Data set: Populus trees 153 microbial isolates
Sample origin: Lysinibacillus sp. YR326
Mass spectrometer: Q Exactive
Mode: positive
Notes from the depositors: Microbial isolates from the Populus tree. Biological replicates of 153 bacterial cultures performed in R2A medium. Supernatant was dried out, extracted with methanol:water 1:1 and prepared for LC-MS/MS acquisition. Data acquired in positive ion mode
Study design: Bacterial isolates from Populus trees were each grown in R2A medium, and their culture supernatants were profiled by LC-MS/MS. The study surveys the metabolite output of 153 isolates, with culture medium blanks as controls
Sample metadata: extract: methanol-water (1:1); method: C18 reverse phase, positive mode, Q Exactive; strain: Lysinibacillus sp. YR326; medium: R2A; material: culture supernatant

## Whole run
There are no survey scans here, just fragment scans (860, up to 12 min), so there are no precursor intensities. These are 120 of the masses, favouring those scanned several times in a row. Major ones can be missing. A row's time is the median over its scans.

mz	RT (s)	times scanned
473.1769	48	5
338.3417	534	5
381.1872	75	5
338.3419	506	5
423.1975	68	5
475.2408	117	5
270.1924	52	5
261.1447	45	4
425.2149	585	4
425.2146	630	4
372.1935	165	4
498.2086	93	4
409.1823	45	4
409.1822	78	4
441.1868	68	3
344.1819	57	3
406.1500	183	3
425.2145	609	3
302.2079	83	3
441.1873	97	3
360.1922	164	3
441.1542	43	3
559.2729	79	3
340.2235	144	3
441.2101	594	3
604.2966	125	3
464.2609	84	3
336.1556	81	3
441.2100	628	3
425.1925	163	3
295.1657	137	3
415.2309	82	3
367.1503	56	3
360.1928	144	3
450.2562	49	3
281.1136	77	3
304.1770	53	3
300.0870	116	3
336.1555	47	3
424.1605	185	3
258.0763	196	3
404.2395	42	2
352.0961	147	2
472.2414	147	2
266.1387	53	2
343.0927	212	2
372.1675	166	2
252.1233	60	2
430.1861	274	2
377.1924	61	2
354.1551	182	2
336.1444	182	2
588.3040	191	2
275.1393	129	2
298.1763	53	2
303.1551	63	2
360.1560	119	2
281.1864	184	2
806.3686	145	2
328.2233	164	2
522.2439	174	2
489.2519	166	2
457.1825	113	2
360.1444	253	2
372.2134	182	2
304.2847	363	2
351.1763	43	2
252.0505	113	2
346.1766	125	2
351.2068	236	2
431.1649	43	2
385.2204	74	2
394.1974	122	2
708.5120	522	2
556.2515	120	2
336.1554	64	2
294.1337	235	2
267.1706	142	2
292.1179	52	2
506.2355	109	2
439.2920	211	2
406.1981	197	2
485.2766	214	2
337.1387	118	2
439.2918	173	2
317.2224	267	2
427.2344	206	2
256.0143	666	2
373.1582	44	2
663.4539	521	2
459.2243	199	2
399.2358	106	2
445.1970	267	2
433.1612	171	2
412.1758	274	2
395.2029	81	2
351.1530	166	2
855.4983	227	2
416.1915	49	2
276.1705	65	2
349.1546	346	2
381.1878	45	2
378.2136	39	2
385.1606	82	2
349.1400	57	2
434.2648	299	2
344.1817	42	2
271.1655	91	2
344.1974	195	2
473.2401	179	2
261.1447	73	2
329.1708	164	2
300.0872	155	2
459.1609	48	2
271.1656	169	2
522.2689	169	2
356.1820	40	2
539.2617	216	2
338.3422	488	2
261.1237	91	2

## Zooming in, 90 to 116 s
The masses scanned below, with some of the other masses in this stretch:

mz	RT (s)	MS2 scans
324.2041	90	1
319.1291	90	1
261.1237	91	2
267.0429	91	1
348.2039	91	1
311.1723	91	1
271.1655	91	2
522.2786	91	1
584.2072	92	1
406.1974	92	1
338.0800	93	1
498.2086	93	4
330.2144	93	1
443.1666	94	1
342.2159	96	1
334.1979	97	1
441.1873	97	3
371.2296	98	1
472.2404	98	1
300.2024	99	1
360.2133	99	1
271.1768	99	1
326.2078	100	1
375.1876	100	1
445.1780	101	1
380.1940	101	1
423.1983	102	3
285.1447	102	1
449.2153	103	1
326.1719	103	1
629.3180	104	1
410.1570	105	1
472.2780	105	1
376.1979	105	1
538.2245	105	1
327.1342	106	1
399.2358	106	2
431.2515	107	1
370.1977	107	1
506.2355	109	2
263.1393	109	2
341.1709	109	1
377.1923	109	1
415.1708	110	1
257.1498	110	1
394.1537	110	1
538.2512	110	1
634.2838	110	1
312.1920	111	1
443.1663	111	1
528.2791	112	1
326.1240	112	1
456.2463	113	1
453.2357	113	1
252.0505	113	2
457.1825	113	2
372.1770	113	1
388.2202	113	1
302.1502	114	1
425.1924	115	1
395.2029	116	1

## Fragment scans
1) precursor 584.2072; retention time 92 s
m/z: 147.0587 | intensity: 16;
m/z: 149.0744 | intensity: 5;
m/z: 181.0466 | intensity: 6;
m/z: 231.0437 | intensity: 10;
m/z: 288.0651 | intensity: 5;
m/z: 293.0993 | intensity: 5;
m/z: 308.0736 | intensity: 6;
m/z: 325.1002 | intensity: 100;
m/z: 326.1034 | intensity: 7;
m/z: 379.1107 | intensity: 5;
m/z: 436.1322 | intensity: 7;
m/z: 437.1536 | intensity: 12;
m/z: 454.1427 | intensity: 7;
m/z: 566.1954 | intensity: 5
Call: Ion formula probably C21H38N5O10S2+. Confidence 0.52.
Annotated peaks:
  m/z 147.0587 C5H11N2OS+
  m/z 149.0744 C5H13N2OS+
  m/z 437.1536 C16H29N4O6S2+
  m/z 454.1427 C15H28N5O7S2+
  m/z 566.1954 C21H36N5O9S2+ (H2O lost)

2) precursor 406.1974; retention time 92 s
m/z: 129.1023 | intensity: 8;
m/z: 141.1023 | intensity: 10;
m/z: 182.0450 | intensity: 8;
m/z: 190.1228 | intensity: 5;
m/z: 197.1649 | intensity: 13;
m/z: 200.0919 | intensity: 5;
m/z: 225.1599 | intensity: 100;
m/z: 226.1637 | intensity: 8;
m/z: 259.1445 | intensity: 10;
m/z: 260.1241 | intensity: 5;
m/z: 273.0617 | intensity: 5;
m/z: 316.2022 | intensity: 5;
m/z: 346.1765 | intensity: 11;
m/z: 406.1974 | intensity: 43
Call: Losses from the precursor: C2H4O2 to 346.1765. By mass alone: 141.1023 C7H13N2O+, 129.1023 C6H13N2O+. Ranked ion formulas (unconfirmed): C20H28N3O6+ 0.37.

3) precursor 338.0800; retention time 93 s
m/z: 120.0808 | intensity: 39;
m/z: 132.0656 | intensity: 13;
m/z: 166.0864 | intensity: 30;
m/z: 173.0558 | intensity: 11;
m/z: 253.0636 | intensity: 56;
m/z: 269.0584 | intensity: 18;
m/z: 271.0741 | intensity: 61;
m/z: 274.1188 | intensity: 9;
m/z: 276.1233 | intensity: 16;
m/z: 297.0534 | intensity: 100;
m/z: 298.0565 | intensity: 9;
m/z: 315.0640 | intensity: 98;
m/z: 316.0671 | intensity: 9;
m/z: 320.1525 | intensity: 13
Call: By mass alone: 173.0558 C6H9N2O4+, 132.0656 C5H10NO3+.

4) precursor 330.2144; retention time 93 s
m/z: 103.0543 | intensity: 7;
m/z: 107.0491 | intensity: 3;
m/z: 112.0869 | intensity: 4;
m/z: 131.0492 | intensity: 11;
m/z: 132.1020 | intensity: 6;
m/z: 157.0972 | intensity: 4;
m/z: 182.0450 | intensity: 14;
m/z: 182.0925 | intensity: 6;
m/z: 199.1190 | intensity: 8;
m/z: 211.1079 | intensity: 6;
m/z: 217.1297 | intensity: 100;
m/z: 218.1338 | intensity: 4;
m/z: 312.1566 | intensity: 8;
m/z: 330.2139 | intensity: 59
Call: Ion formula probably C14H28N5O4+. Confidence 0.77.
Annotated peaks:
  m/z 103.0543 C8H7+
  m/z 131.0492 C9H7O+
  m/z 132.1020 C6H14NO2+
  m/z 182.0925 C8H12N3O2+
  m/z 199.1190 C8H15N4O2+
  m/z 211.1079 C10H15N2O3+
  m/z 217.1297 C8H17N4O3+
  m/z 330.2139 precursor

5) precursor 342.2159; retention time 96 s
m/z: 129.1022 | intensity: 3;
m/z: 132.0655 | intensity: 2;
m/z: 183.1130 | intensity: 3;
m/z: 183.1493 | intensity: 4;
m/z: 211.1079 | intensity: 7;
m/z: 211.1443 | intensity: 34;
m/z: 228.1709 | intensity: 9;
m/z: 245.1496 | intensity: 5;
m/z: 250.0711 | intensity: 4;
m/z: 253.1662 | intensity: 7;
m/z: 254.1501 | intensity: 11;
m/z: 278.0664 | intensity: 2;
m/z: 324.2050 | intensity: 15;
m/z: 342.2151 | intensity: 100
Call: Ion formula probably C15H28N5O4+. Confidence 0.73.
Annotated peaks:
  m/z 129.1022 C6H13N2O+
  m/z 132.0655 C5H10NO3+
  m/z 183.1130 C9H15N2O2+
  m/z 183.1493 C10H19N2O+
  m/z 211.1079 C10H15N2O3+
  m/z 211.1443 C11H19N2O2+
  m/z 228.1709 C11H22N3O2+
  m/z 245.1496 C11H21N2O4+ (C4H7N3 lost)
  m/z 253.1662 C12H21N4O2+ (C3H7NO2 lost)
  m/z 254.1501 C12H20N3O3+ (C3H8N2O lost)
  m/z 342.2151 precursor

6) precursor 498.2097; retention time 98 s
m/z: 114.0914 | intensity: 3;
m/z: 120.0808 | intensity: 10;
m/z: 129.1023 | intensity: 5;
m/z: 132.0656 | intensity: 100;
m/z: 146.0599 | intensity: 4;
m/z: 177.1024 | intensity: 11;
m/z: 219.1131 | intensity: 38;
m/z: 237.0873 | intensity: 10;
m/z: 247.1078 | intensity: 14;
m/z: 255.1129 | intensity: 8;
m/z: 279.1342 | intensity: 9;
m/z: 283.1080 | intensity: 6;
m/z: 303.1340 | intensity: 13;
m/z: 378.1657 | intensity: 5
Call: C22H32N3O10+; most likely C22H31N3O10 as [M+H]+. No structure assigned. This scan alone may not settle the call. Confidence 0.71.
Annotated peaks:
  m/z 129.1023 C6H13N2O+
  m/z 132.0656 C5H10NO3+
  m/z 146.0599 C9H8NO+
  m/z 177.1024 C10H13N2O+
  m/z 219.1131 C12H15N2O2+
  m/z 237.0873 C11H13N2O4+
  m/z 247.1078 C13H15N2O3+
  m/z 255.1129 C15H15N2O2+
  m/z 279.1342 C14H19N2O4+
  m/z 303.1340 C16H19N2O4+
  m/z 378.1657 C18H24N3O6+

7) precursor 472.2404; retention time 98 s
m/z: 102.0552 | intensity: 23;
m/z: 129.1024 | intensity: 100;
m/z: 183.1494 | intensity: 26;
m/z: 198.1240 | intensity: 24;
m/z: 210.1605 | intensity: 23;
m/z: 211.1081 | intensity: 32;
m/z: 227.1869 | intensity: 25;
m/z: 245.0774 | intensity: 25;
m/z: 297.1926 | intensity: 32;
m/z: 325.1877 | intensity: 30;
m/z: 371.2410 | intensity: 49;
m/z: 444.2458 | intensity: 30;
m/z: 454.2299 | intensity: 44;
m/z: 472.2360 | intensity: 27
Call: Ion formula probably C20H34N5O8+. This scan alone may not settle the call. Confidence 0.79.
Annotated peaks:
  m/z 102.0552 C4H8NO2+
  m/z 129.1024 C6H13N2O+
  m/z 183.1494 C10H19N2O+
  m/z 198.1240 C9H16N3O2+
  m/z 210.1605 C11H20N3O+
  m/z 211.1081 C10H15N2O3+
  m/z 227.1869 C11H23N4O+
  m/z 245.0774 C9H13N2O6+
  m/z 297.1926 C14H25N4O3+
  m/z 325.1877 C15H25N4O4+
  m/z 371.2410 C18H33N3O5+•
  m/z 444.2458 C19H34N5O7+ (CO lost)
  m/z 454.2299 C20H32N5O7+ (H2O lost)
  m/z 472.2360 precursor

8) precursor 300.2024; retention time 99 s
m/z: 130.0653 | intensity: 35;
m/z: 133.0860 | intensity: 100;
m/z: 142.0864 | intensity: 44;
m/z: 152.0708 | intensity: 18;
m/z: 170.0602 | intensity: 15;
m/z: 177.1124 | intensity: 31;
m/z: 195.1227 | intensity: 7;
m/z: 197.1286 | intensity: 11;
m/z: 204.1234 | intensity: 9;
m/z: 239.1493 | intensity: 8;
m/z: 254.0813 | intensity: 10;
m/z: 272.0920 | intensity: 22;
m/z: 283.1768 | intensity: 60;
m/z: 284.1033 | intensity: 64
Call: Composition C12H30NO7+; not identified further.

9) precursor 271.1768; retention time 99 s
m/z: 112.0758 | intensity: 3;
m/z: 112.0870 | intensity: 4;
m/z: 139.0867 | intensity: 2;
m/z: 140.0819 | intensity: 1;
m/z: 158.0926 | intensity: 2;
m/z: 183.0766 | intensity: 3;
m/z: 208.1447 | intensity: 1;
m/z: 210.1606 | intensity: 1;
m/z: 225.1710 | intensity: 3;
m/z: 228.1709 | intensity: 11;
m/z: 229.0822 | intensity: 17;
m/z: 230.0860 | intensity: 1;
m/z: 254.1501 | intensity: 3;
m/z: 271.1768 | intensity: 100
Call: Losses from the precursor: NH3 to 254.1501, HNCO to 228.1709, CH2O2 to 225.1710. By mass alone: 158.0926 C6H12N3O2+, 140.0819 C6H10N3O+, 139.0867 C7H11N2O+, 112.0870 C5H10N3+, 112.0758 C6H10NO+.

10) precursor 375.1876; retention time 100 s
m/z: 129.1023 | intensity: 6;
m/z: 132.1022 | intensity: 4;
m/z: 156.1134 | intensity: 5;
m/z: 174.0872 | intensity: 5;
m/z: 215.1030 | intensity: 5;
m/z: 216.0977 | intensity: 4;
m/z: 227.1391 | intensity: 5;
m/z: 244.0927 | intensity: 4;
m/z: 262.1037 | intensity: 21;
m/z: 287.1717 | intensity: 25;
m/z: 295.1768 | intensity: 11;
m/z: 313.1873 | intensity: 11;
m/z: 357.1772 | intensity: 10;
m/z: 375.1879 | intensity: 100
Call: Ion formula probably C15H27N4O7+. Confidence 0.64.
Annotated peaks:
  m/z 129.1023 C6H13N2O+
  m/z 132.1022 C6H14NO2+
  m/z 156.1134 C7H14N3O+
  m/z 174.0872 C6H12N3O3+
  m/z 215.1030 C9H15N2O4+
  m/z 216.0977 C8H14N3O4+
  m/z 227.1391 C11H19N2O3+
  m/z 244.0927 C9H14N3O5+
  m/z 262.1037 C9H16N3O6+
  m/z 287.1717 C12H23N4O4+ (C3H4O3 lost)
  m/z 295.1768 C14H23N4O3+ (CH4O4 lost)
  m/z 313.1873 C14H25N4O4+ (CH2O3 lost)
  m/z 357.1772 C15H25N4O6+ (H2O lost)
  m/z 375.1879 precursor

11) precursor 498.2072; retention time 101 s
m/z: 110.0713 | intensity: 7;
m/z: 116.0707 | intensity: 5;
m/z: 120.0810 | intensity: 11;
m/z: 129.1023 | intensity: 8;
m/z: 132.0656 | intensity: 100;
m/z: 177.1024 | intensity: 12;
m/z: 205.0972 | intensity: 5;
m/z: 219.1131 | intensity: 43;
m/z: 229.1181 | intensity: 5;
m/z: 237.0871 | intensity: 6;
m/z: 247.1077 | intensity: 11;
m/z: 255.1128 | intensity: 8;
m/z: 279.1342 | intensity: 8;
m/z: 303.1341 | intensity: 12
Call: By mass alone: 132.0656 C5H10NO3+, 129.1023 C6H13N2O+, 110.0713 C5H8N3+.

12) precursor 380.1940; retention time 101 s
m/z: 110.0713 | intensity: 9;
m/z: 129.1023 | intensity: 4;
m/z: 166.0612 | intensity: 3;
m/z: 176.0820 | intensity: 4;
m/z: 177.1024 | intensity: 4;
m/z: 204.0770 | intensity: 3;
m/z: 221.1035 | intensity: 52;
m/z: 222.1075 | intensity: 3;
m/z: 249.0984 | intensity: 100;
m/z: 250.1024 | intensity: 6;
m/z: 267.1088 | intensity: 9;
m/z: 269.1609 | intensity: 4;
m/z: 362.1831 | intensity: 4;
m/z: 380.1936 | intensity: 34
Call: C17H26N5O5+; most likely C17H25N5O5 as [M+H]+. No structure assigned. Confidence 0.87. Likely class: Polypeptides.
Annotated peaks:
  m/z 110.0713 C5H8N3+
  m/z 129.1023 C6H13N2O+
  m/z 176.0820 C9H10N3O+
  m/z 177.1024 C10H13N2O+
  m/z 221.1035 C10H13N4O2+
  m/z 249.0984 C11H13N4O3+
  m/z 267.1088 C11H15N4O4+
  m/z 362.1831 C17H24N5O4+ (H2O lost)
  m/z 380.1936 precursor

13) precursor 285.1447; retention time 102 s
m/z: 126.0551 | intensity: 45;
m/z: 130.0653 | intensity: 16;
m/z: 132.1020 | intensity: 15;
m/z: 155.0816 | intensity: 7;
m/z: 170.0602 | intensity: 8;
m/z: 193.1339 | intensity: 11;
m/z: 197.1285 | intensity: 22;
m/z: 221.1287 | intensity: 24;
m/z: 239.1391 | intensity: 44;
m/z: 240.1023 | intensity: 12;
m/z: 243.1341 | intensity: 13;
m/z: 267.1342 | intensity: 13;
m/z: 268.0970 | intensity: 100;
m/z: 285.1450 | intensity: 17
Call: C13H21N2O5+; most likely C13H20N2O5 as [M+H]+. No structure assigned. Confidence 0.78.
Annotated peaks:
  m/z 126.0551 C6H8NO2+
  m/z 130.0653 C9H8N+
  m/z 132.1020 C6H14NO2+
  m/z 155.0816 C7H11N2O2+
  m/z 170.0602 C11H8NO+
  m/z 193.1339 C11H17N2O+ (C2H4O4 lost)
  m/z 197.1285 C10H17N2O2+ (C3H4O3 lost)
  m/z 221.1287 C12H17N2O2+ (CH2O2 + H2O lost)
  m/z 239.1391 C12H19N2O3+ (CH2O2 lost)
  m/z 243.1341 C11H19N2O4+ (C2H2O lost)
  m/z 267.1342 C13H19N2O4+ (H2O lost)
  m/z 285.1450 precursor

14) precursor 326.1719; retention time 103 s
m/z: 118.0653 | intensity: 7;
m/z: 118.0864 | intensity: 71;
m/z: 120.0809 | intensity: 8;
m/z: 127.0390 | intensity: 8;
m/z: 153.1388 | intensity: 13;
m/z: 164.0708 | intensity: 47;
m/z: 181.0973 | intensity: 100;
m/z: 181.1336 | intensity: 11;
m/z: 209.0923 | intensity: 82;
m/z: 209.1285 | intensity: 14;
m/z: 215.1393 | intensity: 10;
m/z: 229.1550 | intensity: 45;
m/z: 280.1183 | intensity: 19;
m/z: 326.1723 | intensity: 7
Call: C15H24N3O5+; most likely C15H23N3O5 as [M+H]+. No structure assigned. Confidence 0.95.
Annotated peaks:
  m/z 118.0653 C8H8N+
  m/z 118.0864 C5H12NO2+
  m/z 127.0390 C6H7O3+
  m/z 153.1388 C9H17N2+
  m/z 164.0708 C9H10NO2+
  m/z 181.0973 C9H13N2O2+
  m/z 181.1336 C10H17N2O+
  m/z 209.0923 C10H13N2O3+
  m/z 209.1285 C11H17N2O2+
  m/z 215.1393 C10H19N2O3+
  m/z 229.1550 C11H21N2O3+ (C4H3NO2 lost)
  m/z 280.1183 C14H18NO5+ (CH6N2 lost)
  m/z 326.1723 precursor

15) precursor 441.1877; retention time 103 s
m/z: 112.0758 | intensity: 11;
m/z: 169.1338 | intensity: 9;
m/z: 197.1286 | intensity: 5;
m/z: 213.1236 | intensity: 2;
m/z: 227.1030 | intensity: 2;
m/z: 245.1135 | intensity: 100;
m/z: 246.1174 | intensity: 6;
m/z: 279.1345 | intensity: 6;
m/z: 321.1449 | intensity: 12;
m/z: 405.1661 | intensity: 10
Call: Ion formula probably C20H29N2O9+. Confidence 0.73.
Annotated peaks:
  m/z 112.0758 C6H10NO+
  m/z 169.1338 C9H17N2O+
  m/z 197.1286 C10H17N2O2+
  m/z 245.1135 C10H17N2O5+
  m/z 279.1345 C14H19N2O4+
  m/z 321.1449 C16H21N2O5+
  m/z 405.1661 C20H25N2O7+ (2 H2O lost)

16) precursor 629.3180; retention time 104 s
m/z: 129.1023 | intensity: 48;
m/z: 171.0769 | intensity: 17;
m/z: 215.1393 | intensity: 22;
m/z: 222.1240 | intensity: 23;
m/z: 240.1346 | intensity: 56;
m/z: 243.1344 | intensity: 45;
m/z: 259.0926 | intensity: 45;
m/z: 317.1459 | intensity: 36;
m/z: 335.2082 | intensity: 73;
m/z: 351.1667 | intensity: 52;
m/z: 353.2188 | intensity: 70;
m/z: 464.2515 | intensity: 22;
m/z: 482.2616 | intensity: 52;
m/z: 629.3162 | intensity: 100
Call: C27H45N6O11+; most likely C27H44N6O11 as [M+H]+. No structure assigned. Confidence 0.83.
Annotated peaks:
  m/z 129.1023 C6H13N2O+
  m/z 171.0769 C7H11N2O3+
  m/z 215.1393 C10H19N2O3+
  m/z 222.1240 C11H16N3O2+
  m/z 240.1346 C11H18N3O3+
  m/z 243.1344 C11H19N2O4+
  m/z 259.0926 C10H15N2O6+
  m/z 317.1459 C12H21N4O6+
  m/z 335.2082 C17H27N4O3+
  m/z 351.1667 C16H23N4O5+
  m/z 353.2188 C17H29N4O4+
  m/z 464.2515 C22H34N5O6+
  m/z 629.3162 precursor

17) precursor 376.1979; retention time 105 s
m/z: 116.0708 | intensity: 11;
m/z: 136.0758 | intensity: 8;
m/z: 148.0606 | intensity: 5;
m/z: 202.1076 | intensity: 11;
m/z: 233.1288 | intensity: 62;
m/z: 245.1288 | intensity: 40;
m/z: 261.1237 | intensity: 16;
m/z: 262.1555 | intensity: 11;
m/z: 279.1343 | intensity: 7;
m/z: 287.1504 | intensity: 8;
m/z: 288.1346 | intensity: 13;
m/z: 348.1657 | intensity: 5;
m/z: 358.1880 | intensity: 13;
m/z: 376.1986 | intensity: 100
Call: C18H26N5O4+; most likely C18H25N5O4 as [M+H]+. No structure assigned. Confidence 0.71.
Annotated peaks:
  m/z 116.0708 C5H10NO2+
  m/z 136.0758 C8H10NO+
  m/z 148.0606 C5H10NO4+
  m/z 202.1076 C9H16NO4+
  m/z 233.1288 C13H17N2O2+
  m/z 245.1288 C14H17N2O2+
  m/z 261.1237 C14H17N2O3+
  m/z 262.1555 C14H20N3O2+
  m/z 279.1343 C14H19N2O4+ (C4H7N3 lost)
  m/z 287.1504 C15H19N4O2+ (C3H7NO2 lost)
  m/z 288.1346 C15H18N3O3+ (C3H8N2O lost)
  m/z 348.1657 C16H22N5O4+ (C2H4 lost)
  m/z 358.1880 C18H24N5O3+ (H2O lost)
  m/z 376.1986 precursor

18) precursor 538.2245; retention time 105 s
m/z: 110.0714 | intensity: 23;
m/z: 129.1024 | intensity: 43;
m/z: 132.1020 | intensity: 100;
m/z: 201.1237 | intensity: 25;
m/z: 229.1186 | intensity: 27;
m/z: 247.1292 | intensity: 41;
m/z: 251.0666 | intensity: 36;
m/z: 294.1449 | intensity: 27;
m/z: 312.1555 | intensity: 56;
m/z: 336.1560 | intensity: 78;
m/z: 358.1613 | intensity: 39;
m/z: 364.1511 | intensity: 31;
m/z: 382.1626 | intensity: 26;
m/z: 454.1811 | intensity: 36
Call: C21H36N3O13+; most likely C21H35N3O13 as [M+H]+. No structure assigned. Confidence 0.95.
Annotated peaks:
  m/z 110.0714 C5H8N3+
  m/z 129.1024 C6H13N2O+
  m/z 132.1020 C6H14NO2+
  m/z 201.1237 C9H17N2O3+
  m/z 229.1186 C10H17N2O4+
  m/z 247.1292 C10H19N2O5+
  m/z 251.0666 C11H11N2O5+
  m/z 294.1449 C14H20N3O4+
  m/z 312.1555 C14H22N3O5+
  m/z 336.1560 C18H24O6+•
  m/z 358.1613 C15H24N3O7+
  m/z 364.1511 C19H24O7+•
  m/z 382.1626 C19H26O8+•
  m/z 454.1811 C20H28N3O9+

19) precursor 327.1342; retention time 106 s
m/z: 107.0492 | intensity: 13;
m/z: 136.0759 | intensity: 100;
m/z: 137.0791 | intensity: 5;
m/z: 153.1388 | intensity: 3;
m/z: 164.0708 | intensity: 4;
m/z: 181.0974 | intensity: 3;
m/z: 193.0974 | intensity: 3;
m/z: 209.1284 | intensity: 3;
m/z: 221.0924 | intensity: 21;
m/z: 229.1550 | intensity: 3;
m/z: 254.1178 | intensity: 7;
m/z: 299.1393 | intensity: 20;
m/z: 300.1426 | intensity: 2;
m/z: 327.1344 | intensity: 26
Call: Tentatively O=C1NC(Cc2ccc(O)cc2)C(=O)NC1Cc1ccc(O)cc1 or a related isomer (C18H18N2O4, [M+H]+). Confidence 0.68.
Annotated peaks:
  m/z 107.0492 C7H7O+
  m/z 136.0759 C8H10NO+
  m/z 164.0708 C9H10NO2+
  m/z 221.0924 C11H13N2O3+
  m/z 254.1178 C16H16NO2+ (C2H3NO2 lost)
  m/z 299.1393 C17H19N2O3+ (CO lost)
  m/z 327.1344 precursor

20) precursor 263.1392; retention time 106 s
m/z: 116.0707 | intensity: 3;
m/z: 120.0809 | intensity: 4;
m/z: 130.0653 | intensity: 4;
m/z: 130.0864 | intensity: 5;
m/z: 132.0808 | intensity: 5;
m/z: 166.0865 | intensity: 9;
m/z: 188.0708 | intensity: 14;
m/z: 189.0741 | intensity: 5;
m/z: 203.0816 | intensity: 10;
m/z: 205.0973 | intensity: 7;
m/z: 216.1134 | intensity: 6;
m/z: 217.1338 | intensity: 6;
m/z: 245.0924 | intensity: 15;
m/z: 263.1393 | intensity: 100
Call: Ion formula probably C14H19N2O3+. Confidence 0.84. Likely class: Carboxylic acids and derivatives. Possibly formed in the source.
Annotated peaks:
  m/z 116.0707 C5H10NO2+
  m/z 130.0653 C9H8N+
  m/z 130.0864 C6H12NO2+
  m/z 132.0808 C9H10N+
  m/z 166.0865 C9H12NO2+ (C5H7NO lost)
  m/z 188.0708 C11H10NO2+ (C3H9NO lost)
  m/z 203.0816 C11H11N2O2+ (C3H8O lost)
  m/z 205.0973 C11H13N2O2+ (C3H6O lost)
  m/z 217.1338 C13H17N2O+ (CH2O2 lost)
  m/z 263.1393 precursor

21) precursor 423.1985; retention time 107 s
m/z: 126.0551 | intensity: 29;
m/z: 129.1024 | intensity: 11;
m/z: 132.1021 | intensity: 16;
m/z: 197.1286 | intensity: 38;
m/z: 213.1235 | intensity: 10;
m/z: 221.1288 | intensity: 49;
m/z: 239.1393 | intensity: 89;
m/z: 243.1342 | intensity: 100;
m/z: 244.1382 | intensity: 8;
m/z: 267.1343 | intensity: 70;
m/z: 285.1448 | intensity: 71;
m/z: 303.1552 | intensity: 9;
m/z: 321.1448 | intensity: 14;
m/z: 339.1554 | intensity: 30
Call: Losses from the precursor: C6H12O6 to 243.1342. By mass alone: 132.1021 C6H14NO2+, 129.1024 C6H13N2O+, 126.0551 C6H8NO2+. Ranked ion formulas (unconfirmed): C18H27N6O6+ 0.40.

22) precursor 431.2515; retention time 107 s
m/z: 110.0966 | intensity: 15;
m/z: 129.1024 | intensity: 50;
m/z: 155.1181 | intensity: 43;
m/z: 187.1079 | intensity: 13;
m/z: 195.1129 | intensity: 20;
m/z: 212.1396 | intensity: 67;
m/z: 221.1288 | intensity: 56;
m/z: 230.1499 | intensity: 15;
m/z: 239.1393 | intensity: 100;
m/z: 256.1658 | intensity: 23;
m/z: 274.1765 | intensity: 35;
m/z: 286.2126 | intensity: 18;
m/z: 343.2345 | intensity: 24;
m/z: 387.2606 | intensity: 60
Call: Ion formula probably C19H35N4O7+. This scan alone may not settle the call. Confidence 0.56.
Annotated peaks:
  m/z 110.0966 C7H12N+
  m/z 129.1024 C6H13N2O+
  m/z 155.1181 C8H15N2O+
  m/z 187.1079 C8H15N2O3+
  m/z 195.1129 C10H15N2O2+
  m/z 212.1396 C10H18N3O2+
  m/z 221.1288 C12H17N2O2+
  m/z 230.1499 C10H20N3O3+
  m/z 239.1393 C12H19N2O3+
  m/z 256.1658 C12H22N3O3+
  m/z 274.1765 C12H24N3O4+
  m/z 286.2126 C14H28N3O3+
  m/z 343.2345 C16H31N4O4+ (C3H4O3 lost)
  m/z 387.2606 C18H35N4O5+ (CO2 lost)

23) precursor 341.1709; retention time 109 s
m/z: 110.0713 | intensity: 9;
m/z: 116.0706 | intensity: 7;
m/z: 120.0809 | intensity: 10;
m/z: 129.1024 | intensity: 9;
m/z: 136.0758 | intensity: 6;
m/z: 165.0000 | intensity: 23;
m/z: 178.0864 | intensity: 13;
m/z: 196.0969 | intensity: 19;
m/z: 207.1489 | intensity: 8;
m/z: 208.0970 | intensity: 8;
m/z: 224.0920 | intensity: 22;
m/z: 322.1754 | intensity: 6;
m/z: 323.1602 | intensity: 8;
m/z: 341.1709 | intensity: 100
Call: C16H25N2O6+; most likely C16H24N2O6 as [M+H]+. No structure assigned. Confidence 0.77.
Annotated peaks:
  m/z 116.0706 C5H10NO2+
  m/z 129.1024 C6H13N2O+
  m/z 136.0758 C8H10NO+
  m/z 178.0864 C10H12NO2+
  m/z 196.0969 C10H14NO3+
  m/z 207.1489 C12H19N2O+
  m/z 208.0970 C11H14NO3+
  m/z 224.0920 C11H14NO4+
  m/z 323.1602 C16H23N2O5+ (H2O lost)
  m/z 341.1709 precursor

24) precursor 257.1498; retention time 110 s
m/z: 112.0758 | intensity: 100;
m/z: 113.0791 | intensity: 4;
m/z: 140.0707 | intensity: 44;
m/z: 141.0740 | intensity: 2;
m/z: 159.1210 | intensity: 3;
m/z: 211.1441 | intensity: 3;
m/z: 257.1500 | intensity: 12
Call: Composition C12H21N2O4+; not identified further. Confidence 1.00. Likely class: Carboxylic acids and derivatives. Possibly formed in the source.
Annotated peaks:
  m/z 112.0758 C6H10NO+
  m/z 140.0707 C7H10NO2+
  m/z 257.1500 precursor

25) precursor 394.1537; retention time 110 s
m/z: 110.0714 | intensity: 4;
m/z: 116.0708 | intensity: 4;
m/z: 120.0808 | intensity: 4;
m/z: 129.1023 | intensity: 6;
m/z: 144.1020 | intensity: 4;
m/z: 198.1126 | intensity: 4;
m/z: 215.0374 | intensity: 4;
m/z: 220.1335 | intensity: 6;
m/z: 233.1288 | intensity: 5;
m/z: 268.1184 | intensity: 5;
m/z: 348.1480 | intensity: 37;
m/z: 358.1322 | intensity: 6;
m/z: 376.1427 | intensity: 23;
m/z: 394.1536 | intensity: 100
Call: Losses from the precursor: H2O to 376.1427, 2 H2O to 358.1322, CH2O2 to 348.1480. By mass alone: 144.1020 C7H14NO2+, 129.1023 C6H13N2O+, 116.0708 C5H10NO2+, 110.0714 C5H8N3+.

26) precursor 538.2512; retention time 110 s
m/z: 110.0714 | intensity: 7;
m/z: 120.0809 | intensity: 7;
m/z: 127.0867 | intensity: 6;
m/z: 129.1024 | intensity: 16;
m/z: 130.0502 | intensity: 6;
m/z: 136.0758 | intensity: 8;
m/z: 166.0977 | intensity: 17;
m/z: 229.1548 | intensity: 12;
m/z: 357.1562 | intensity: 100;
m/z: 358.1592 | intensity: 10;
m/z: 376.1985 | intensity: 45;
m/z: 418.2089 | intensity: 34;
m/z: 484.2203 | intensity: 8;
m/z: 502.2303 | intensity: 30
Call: Ion formula probably C24H36N5O9+. This ion alone may not settle the call. Confidence 0.67.
Annotated peaks:
  m/z 110.0714 C5H8N3+
  m/z 127.0867 C6H11N2O+
  m/z 129.1024 C6H13N2O+
  m/z 130.0502 C5H8NO3+
  m/z 136.0758 C8H10NO+
  m/z 166.0977 C8H12N3O+
  m/z 229.1548 C11H21N2O3+
  m/z 376.1985 C18H26N5O4+
  m/z 484.2203 C24H30N5O6+ (3 H2O lost)
  m/z 502.2303 C24H32N5O7+ (2 H2O lost)

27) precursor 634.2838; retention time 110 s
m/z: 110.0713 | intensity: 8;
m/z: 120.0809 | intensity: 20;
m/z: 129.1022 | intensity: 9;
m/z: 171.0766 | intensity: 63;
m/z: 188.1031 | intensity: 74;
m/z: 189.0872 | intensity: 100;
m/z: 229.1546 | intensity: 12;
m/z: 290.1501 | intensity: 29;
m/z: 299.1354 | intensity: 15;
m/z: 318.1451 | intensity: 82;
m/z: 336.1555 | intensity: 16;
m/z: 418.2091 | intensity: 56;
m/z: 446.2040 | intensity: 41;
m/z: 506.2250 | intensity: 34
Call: C28H40N7O10+; most likely C28H39N7O10 as [M+H]+. No structure assigned. Confidence 0.92.
Annotated peaks:
  m/z 110.0713 C5H8N3+
  m/z 129.1022 C6H13N2O+
  m/z 171.0766 C7H11N2O3+
  m/z 188.1031 C7H14N3O3+
  m/z 189.0872 C7H13N2O4+
  m/z 229.1546 C11H21N2O3+
  m/z 290.1501 C15H20N3O3+
  m/z 299.1354 C12H19N4O5+
  m/z 318.1451 C16H20N3O4+
  m/z 336.1555 C16H22N3O5+
  m/z 506.2250 C23H32N5O8+

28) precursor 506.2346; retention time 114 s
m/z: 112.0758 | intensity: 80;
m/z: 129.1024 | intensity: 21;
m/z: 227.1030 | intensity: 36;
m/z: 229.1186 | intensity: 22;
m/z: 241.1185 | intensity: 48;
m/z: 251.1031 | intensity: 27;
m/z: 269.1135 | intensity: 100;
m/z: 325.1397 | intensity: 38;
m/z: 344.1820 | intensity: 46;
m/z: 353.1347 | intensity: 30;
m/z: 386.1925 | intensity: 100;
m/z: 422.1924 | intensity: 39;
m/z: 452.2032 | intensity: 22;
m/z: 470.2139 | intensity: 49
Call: C21H36N3O11+; most likely C21H35N3O11 as [M+H]+. No structure assigned. Confidence 0.85.
Annotated peaks:
  m/z 112.0758 C6H10NO+
  m/z 129.1024 C6H13N2O+
  m/z 227.1030 C10H15N2O4+
  m/z 229.1186 C10H17N2O4+
  m/z 241.1185 C11H17N2O4+
  m/z 251.1031 C12H15N2O4+
  m/z 269.1135 C12H17N2O5+
  m/z 325.1397 C15H21N2O6+
  m/z 344.1820 C15H26N3O6+
  m/z 386.1925 C17H28N3O7+
  m/z 422.1924 C20H28N3O7+
  m/z 452.2032 C21H30N3O8+ (3 H2O lost)
  m/z 470.2139 C21H32N3O9+ (2 H2O lost)

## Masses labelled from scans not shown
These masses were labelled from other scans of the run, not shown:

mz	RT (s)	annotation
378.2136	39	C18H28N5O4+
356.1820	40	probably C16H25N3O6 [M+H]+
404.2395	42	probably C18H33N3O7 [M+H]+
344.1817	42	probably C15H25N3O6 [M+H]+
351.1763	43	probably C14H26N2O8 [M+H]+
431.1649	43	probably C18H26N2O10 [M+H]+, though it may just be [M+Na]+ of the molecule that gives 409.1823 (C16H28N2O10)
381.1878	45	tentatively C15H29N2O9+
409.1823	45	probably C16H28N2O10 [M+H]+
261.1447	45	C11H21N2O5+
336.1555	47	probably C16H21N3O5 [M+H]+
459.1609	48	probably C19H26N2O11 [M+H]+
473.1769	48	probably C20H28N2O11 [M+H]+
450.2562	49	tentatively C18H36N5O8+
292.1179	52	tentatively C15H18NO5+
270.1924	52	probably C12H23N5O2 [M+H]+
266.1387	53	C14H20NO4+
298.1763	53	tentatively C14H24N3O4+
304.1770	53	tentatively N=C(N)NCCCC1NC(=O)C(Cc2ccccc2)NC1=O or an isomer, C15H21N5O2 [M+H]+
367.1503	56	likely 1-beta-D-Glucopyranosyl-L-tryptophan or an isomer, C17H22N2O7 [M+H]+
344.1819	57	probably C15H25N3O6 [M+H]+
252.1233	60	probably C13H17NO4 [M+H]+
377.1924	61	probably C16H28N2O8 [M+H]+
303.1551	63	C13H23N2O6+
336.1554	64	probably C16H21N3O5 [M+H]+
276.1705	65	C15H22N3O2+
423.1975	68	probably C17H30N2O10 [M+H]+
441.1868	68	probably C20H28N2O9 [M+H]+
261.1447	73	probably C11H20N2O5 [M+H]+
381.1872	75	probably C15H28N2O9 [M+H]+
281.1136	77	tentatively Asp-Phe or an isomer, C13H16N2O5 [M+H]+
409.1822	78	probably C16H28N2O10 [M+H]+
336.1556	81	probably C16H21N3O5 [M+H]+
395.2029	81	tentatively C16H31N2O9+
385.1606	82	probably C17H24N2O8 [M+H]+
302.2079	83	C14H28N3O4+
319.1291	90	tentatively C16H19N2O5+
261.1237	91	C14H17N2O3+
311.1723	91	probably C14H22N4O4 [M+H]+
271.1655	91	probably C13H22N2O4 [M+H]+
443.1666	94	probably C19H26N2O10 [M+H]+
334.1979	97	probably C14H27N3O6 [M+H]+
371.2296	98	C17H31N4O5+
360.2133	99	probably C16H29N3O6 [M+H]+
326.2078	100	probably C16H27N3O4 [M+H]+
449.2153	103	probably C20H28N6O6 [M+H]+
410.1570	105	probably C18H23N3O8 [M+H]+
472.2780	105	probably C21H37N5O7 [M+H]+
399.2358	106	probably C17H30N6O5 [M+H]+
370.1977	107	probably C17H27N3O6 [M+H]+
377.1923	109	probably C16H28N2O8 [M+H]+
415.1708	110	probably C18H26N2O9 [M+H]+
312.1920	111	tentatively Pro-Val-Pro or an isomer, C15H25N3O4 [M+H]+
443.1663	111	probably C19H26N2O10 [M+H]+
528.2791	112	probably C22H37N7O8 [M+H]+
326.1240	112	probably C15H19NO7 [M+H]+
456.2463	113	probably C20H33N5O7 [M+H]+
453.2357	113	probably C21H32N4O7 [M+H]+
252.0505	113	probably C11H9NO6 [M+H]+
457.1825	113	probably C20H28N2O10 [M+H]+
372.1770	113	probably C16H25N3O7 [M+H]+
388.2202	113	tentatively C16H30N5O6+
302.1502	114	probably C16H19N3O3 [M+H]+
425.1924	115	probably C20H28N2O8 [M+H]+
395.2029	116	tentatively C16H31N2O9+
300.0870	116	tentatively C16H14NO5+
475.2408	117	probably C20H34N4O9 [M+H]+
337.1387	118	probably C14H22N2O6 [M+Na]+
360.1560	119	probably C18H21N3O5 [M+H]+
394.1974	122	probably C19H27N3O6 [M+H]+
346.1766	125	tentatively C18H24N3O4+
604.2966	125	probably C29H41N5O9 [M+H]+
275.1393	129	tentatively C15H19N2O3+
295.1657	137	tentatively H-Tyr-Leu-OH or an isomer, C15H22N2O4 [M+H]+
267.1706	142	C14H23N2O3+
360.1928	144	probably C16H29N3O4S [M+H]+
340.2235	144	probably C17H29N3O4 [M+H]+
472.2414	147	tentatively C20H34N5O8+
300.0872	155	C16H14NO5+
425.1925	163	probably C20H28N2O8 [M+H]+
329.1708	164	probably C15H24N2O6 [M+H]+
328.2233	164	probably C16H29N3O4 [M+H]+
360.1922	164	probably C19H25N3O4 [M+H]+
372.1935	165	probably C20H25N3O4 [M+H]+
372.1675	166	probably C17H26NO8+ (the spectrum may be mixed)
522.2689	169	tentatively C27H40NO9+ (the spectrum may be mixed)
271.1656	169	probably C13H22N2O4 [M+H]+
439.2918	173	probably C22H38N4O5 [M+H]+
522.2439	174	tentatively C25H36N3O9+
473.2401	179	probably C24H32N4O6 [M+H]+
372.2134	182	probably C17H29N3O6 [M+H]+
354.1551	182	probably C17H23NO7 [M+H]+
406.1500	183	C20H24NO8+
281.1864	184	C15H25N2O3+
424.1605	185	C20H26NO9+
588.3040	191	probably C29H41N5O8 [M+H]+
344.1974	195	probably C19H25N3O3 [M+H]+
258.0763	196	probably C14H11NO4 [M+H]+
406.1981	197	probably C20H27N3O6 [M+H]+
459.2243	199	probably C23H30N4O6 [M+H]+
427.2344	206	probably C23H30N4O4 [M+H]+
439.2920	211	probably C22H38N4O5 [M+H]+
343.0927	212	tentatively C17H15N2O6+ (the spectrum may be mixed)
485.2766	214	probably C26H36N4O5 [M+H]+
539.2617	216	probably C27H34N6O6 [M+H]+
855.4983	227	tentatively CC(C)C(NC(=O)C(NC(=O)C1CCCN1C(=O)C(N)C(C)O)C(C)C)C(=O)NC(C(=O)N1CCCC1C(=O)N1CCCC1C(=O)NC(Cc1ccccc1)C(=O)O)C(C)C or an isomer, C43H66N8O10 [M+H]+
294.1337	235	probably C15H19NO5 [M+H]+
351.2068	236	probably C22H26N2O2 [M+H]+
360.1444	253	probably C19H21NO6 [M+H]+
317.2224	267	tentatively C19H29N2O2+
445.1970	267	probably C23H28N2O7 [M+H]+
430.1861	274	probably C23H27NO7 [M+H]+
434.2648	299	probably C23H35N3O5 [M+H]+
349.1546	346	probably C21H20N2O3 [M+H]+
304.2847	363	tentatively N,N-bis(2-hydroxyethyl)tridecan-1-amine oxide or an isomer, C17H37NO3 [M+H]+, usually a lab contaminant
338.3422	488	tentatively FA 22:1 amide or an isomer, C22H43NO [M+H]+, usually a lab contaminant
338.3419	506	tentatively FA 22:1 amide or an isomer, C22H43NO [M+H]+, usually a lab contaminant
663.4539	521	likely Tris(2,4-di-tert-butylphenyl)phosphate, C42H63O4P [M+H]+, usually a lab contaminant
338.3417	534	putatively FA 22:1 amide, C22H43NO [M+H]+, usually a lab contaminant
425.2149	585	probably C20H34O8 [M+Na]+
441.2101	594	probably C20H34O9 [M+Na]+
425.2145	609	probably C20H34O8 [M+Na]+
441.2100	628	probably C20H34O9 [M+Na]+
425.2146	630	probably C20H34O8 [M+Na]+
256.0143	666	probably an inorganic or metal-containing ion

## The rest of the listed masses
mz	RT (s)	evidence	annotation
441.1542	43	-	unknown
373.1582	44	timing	probably [M+Na]+ of the molecule that gives 351.1763 (C14H26N2O8)
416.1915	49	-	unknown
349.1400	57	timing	probably [M+H-H2O]+ of the molecule that gives 367.1503 (likely 1-beta-D-Glucopyranosyl-L-tryptophan or an isomer)
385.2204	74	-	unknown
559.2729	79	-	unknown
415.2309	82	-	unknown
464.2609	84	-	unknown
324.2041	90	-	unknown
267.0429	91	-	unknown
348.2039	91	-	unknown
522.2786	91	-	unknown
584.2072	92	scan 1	tentatively C21H38N5O10S2+
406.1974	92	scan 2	unknown
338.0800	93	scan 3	unknown
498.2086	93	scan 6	probably C22H31N3O10 [M+H]+
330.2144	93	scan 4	tentatively C14H28N5O4+
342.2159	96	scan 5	tentatively C15H28N5O4+
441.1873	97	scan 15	tentatively C20H29N2O9+
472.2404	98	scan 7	tentatively C20H34N5O8+
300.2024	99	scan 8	probably C12H30NO7+, in a PEG-type series, so probably a contaminant
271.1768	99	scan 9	unknown
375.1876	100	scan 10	tentatively C15H27N4O7+
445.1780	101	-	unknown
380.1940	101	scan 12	probably C17H25N5O5 [M+H]+
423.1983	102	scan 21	unknown
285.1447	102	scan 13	probably C13H20N2O5 [M+H]+
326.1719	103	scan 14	probably C15H23N3O5 [M+H]+
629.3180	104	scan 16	probably C27H44N6O11 [M+H]+
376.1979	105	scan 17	probably C18H25N5O4 [M+H]+
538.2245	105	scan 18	probably C21H35N3O13 [M+H]+
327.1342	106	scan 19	tentatively O=C1NC(Cc2ccc(O)cc2)C(=O)NC1Cc1ccc(O)cc1 or an isomer, C18H18N2O4 [M+H]+
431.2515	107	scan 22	tentatively C19H35N4O7+
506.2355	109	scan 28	probably C21H35N3O11 [M+H]+
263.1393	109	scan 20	tentatively C14H19N2O3+
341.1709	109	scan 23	probably C16H24N2O6 [M+H]+
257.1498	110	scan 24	C12H21N2O4+
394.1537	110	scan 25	unknown
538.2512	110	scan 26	tentatively C24H36N5O9+
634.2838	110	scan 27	probably C28H39N7O10 [M+H]+
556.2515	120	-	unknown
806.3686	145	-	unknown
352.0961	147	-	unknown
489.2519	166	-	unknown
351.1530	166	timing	probably [M+Na]+ of the molecule that gives 329.1708 (C15H24N2O6)
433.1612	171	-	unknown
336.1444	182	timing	probably [M+H-H2O]+ of the molecule that gives 354.1551 (C17H23NO7)
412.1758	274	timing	probably [M+H-H2O]+ of the molecule that gives 430.1861 (C23H27NO7)
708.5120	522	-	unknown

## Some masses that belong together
- At 43 s, 2 masses probably come from one molecule, C14H26N2O8: 351.1763 [M+H]+ and 373.1582 [M+Na]+.
- At 56 s, 2 masses probably come from one molecule, likely 1-beta-D-Glucopyranosyl-L-tryptophan or an isomer (C17H22N2O7): 367.1503 [M+H]+ and 349.1400 [M+H-H2O]+.
- At 164 s, 2 masses probably come from one molecule, C15H24N2O6: 329.1708 [M+H]+ and 351.1530 [M+Na]+.
- At 182 s, 2 masses probably come from one molecule, C17H23NO7: 354.1551 [M+H]+ and 336.1444 [M+H-H2O]+.
- At 274 s, 2 masses probably come from one molecule, C23H27NO7: 430.1861 [M+H]+ and 412.1758 [M+H-H2O]+.